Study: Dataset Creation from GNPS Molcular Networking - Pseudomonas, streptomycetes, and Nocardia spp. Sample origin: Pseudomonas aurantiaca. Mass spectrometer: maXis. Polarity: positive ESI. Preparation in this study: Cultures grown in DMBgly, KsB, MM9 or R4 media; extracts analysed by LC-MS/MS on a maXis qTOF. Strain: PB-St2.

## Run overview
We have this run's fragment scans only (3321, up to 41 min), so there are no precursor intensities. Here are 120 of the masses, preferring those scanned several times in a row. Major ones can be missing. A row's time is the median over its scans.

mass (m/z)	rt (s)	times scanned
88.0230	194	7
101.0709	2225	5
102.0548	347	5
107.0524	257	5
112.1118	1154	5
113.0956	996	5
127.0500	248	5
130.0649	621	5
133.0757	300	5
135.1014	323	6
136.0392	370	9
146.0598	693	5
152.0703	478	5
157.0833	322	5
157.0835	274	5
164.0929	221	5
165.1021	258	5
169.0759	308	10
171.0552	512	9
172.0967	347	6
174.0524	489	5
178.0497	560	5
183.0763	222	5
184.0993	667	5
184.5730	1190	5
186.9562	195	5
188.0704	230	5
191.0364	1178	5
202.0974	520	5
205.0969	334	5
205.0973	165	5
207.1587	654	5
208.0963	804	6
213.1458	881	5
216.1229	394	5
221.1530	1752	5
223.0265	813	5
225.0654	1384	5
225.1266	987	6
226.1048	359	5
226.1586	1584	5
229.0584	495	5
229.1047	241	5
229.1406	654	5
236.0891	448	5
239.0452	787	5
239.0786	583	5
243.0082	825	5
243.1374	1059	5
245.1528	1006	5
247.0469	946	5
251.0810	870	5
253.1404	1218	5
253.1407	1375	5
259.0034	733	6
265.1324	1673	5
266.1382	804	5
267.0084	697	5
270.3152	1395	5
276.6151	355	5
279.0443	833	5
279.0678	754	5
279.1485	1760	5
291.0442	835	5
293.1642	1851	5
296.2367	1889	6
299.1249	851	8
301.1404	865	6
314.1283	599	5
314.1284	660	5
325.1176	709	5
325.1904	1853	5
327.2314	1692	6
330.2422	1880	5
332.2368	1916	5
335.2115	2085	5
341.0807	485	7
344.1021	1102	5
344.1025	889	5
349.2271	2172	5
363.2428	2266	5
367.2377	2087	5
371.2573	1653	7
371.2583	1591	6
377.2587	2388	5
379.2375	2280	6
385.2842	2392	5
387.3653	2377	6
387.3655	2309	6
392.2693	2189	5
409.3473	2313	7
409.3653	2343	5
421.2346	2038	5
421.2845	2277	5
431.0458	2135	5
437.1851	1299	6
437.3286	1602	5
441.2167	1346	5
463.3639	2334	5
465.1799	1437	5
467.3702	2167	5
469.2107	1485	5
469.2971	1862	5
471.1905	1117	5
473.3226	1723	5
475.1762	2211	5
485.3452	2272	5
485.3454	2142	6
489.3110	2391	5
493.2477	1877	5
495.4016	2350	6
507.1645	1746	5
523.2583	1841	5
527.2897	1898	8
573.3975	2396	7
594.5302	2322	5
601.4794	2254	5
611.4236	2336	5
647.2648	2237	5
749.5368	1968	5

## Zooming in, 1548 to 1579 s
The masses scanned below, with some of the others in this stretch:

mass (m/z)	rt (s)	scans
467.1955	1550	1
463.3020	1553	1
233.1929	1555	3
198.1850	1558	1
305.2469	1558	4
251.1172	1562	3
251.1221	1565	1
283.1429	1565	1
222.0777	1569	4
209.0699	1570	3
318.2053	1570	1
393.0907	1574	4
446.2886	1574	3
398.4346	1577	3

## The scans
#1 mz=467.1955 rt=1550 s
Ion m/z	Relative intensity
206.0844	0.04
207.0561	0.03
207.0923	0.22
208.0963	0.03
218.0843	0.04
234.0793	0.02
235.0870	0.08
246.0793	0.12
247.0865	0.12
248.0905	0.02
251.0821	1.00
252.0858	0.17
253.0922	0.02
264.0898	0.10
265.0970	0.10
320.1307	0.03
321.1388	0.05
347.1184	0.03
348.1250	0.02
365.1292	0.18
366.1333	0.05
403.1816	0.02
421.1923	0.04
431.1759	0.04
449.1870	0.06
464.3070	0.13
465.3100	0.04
Best ion formula, uncertain: C29H27N2O4+.
Peak assignments:
  207.0923 C14H11N2+
  235.0870 C15H11N2O+
  246.0793 C16H10N2O+•
  247.0865 C16H11N2O+
  251.0821 C15H11N2O2+
  265.0970 C16H13N2O2+
  321.1388 C23H17N2+
  365.1292 C24H17N2O2+
  421.1923 C28H25N2O2+
  431.1759 C29H23N2O2+
  449.1870 C29H25N2O3+

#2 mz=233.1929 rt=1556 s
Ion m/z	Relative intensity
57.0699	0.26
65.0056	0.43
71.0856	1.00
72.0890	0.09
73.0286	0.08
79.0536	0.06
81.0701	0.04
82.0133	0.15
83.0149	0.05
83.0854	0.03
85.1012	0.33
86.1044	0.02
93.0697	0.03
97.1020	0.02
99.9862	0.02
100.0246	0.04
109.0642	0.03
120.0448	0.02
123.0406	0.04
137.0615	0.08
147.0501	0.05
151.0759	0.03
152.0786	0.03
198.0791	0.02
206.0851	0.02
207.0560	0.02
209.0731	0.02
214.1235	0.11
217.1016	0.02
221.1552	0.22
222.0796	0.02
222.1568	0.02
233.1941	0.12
Likely formula C13H28OS ([M+H]+, ion C13H29OS+).
Peak assignments:
  57.0699 C4H9+
  65.0056 CH5OS+
  71.0856 C5H11+
  85.1012 C6H13+
  233.1941 C13H29OS+ precursor
Candidates for C13H28OS [M+H]+, with the chance of each:
  1-methylsulfinyldodecane, CCCCCCCCCCCCS(C)=O, p=0.47
  not listed, p=0.53

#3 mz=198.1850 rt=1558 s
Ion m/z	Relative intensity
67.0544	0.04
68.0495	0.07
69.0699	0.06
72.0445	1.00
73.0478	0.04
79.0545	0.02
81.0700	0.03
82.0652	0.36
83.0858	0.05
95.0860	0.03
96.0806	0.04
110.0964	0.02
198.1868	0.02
[M+H]+ of C12H23NO; a weak lead is (NE)-N-[(Z)-dodec-2-enylidene]hydroxylamine, CCCCCCCCCC=CC=NO or something close to it.
Peak assignments:
  68.0495 C4H6N+
  69.0699 C5H9+
  72.0445 C3H6NO+
  82.0652 C5H8N+
  83.0858 C6H11+
  96.0806 C6H10N+
  198.1868 C12H24NO+ precursor

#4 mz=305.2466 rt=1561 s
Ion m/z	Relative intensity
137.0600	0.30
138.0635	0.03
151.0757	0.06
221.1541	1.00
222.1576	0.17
Composition C20H33O2+; not identified further.
Peak assignments:
  137.0600 C8H9O2+
  151.0757 C9H11O2+
  221.1541 C14H21O2+

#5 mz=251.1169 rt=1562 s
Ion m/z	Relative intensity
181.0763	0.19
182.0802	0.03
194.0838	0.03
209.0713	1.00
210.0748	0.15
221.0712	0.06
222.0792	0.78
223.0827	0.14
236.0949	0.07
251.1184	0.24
Composition C16H15N2O+; not identified further.
Peak assignments:
  181.0763 C12H9N2+
  209.0713 C13H9N2O+
  221.0712 C14H9N2O+
  222.0792 C14H10N2O+•
  251.1184 C16H15N2O+ precursor

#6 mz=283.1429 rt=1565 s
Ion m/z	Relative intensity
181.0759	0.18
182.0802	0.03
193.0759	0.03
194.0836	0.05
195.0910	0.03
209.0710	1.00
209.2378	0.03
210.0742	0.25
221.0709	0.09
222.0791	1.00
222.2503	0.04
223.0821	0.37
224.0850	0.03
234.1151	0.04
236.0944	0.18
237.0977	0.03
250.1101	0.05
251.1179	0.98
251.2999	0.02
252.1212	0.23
Likely formula C17H18N2O2 ([M+H]+, ion C17H19N2O2+).
Peak assignments:
  181.0759 C12H9N2+
  209.0710 C13H9N2O+
  221.0709 C14H9N2O+
  222.0791 C14H10N2O+•
  236.0944 C15H12N2O+•
  251.1179 C16H15N2O+

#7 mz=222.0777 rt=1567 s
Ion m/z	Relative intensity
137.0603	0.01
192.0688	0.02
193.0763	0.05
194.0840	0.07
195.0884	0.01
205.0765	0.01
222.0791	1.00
Likely calcium adduct ion: CaC8H17NO2Na+.

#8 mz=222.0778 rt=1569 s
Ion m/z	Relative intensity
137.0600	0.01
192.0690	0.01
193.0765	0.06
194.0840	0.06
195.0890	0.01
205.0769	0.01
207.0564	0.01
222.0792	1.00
Likely calcium adduct ion: CaC8H17NO2Na+.

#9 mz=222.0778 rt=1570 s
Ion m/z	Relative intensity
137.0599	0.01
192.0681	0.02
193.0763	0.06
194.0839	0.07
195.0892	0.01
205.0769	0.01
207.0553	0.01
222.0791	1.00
Likely calcium adduct ion: CaC8H17NO2Na+.

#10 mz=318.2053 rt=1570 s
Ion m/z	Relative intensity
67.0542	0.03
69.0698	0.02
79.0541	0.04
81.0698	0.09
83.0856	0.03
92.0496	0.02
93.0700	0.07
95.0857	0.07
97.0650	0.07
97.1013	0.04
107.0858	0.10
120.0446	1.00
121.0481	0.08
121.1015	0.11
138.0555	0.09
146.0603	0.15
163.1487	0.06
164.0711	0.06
Composition C19H28NO3+; not identified further. Likely class: Benzene and substituted derivatives.
Peak assignments:
  81.0698 C6H9+
  93.0700 C7H9+
  95.0857 C7H11+
  97.0650 C6H9O+
  97.1013 C7H13+
  107.0858 C8H11+
  120.0446 C7H6NO+
  121.1015 C9H13+
  138.0555 C7H8NO2+
  146.0603 C9H8NO+
  163.1487 C12H19+
  164.0711 C9H10NO2+

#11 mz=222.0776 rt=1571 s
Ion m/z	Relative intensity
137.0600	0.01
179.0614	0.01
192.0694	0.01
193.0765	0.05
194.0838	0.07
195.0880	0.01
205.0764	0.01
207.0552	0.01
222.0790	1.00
Likely calcium adduct ion: CaC8H17NO2Na+.

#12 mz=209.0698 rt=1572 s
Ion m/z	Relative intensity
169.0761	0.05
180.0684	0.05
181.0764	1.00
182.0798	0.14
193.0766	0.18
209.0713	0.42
Likely formula C13H8N2O ([M+H]+, ion C13H9N2O+).
Peak assignments:
  181.0764 C12H9N2+
  209.0713 C13H9N2O+ precursor

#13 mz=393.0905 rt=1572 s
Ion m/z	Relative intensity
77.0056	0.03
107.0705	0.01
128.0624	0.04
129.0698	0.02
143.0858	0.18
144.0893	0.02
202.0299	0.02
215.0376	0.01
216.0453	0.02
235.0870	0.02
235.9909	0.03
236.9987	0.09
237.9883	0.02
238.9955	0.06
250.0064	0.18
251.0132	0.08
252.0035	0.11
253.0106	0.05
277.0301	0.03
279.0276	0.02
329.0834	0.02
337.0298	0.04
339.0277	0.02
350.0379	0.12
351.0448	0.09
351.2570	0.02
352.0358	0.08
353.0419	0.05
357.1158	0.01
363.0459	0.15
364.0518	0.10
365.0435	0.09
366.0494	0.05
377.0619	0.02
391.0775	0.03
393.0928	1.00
Mass differences fit C3H6 to 351.0448, C4H8 to 337.0298. Fragments with one fitting formula: 143.0858 C11H11+, 129.0698 C10H9+, 107.0705 C4H11O3+. No formula scored well. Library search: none.

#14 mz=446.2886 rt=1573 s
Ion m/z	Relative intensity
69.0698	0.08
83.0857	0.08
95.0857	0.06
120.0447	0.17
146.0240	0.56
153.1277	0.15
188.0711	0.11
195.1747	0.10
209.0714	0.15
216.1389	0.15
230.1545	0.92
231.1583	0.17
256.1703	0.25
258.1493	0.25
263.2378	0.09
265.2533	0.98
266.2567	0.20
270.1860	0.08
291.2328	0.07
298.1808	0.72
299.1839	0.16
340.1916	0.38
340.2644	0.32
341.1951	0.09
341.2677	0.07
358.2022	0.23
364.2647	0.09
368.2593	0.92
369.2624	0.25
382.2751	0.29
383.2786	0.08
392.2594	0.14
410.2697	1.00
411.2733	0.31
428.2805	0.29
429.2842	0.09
Composition C26H40NO5+; not identified further.
Peak assignments:
  69.0698 C5H9+
  83.0857 C6H11+
  95.0857 C7H11+
  120.0447 C7H6NO+
  153.1277 C10H17O+
  188.0711 C11H10NO2+
  195.1747 C13H23O+
  216.1389 C14H18NO+
  230.1545 C15H20NO+
  256.1703 C17H22NO+
  258.1493 C16H20NO2+
  263.2378 C18H31O+
  265.2533 C18H33O+
  270.1860 C18H24NO+
  291.2328 C19H31O2+
  298.1808 C19H24NO2+
  340.2644 C23H34NO+
  358.2022 C21H28NO4+
  364.2647 C25H34NO+
  368.2593 C24H34NO2+
  382.2751 C25H36NO2+
  392.2594 C26H34NO2+
  410.2697 C26H36NO3+
  428.2805 C26H38NO4+

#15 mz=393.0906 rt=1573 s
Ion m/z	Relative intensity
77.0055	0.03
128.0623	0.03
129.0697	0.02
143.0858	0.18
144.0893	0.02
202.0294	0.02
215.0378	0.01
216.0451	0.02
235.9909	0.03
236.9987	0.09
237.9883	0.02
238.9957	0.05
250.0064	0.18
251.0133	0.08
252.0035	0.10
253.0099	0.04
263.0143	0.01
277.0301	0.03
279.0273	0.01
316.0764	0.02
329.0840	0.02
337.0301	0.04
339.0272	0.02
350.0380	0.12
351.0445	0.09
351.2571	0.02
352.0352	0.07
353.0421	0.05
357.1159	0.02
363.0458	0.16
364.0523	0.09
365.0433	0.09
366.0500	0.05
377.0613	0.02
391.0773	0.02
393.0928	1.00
Mass differences fit C3H6 to 351.0445, C4H8 to 337.0301. Fragments with one fitting formula: 143.0858 C11H11+, 129.0697 C10H9+. No formula scored well. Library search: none.

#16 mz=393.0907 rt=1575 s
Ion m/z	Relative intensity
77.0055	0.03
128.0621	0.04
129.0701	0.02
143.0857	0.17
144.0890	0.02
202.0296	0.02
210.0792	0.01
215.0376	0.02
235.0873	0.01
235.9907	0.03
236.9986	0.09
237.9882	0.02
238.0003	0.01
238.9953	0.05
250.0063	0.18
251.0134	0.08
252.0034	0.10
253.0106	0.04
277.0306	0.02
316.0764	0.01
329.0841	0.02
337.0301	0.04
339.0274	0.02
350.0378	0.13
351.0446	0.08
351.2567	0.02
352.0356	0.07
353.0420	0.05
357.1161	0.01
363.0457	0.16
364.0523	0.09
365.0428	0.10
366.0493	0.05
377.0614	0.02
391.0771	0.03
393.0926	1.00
Mass differences fit C3H6 to 351.0446, C4H8 to 337.0301. Fragments with one fitting formula: 143.0857 C11H11+, 129.0701 C10H9+. Candidate ion formulas, none certain: C17H17N2O9+ 0.09. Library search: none.

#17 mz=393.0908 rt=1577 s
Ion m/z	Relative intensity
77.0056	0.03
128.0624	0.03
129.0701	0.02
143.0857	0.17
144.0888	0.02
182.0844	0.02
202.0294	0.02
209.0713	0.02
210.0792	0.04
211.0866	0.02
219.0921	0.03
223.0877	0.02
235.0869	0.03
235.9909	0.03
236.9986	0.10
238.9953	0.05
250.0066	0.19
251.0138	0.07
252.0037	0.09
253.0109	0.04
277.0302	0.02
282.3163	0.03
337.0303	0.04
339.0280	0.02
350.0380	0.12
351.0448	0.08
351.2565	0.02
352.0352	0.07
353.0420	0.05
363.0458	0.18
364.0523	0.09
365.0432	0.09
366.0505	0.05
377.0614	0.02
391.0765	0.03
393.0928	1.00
Mass differences fit C3H6 to 351.0448, C4H8 to 337.0303. Fragments with one fitting formula: 143.0857 C11H11+, 129.0701 C10H9+. Candidate ion formulas, none certain: C17H17N2O9+ 0.09. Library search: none.

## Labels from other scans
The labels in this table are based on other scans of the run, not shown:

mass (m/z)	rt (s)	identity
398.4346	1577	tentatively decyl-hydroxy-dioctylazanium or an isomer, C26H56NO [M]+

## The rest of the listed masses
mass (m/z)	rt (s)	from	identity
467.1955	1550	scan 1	tentatively C29H27N2O4+
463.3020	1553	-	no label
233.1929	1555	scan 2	probably C13H28OS [M+H]+
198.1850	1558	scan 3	tentatively (NE)-N-[(Z)-dodec-2-enylidene]hydroxylamine or an isomer, C12H23NO [M+H]+
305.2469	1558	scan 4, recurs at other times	C20H33O2+ (perhaps background, or a peak's tail)
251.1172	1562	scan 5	C16H15N2O+
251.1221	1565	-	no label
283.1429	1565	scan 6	probably C17H18N2O2 [M+H]+
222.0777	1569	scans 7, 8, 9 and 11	probably a calcium adduct ion
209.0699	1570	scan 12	probably C13H8N2O [M+H]+
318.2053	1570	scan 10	C19H28NO3+
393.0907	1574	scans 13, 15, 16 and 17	no label
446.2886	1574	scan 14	C26H40NO5+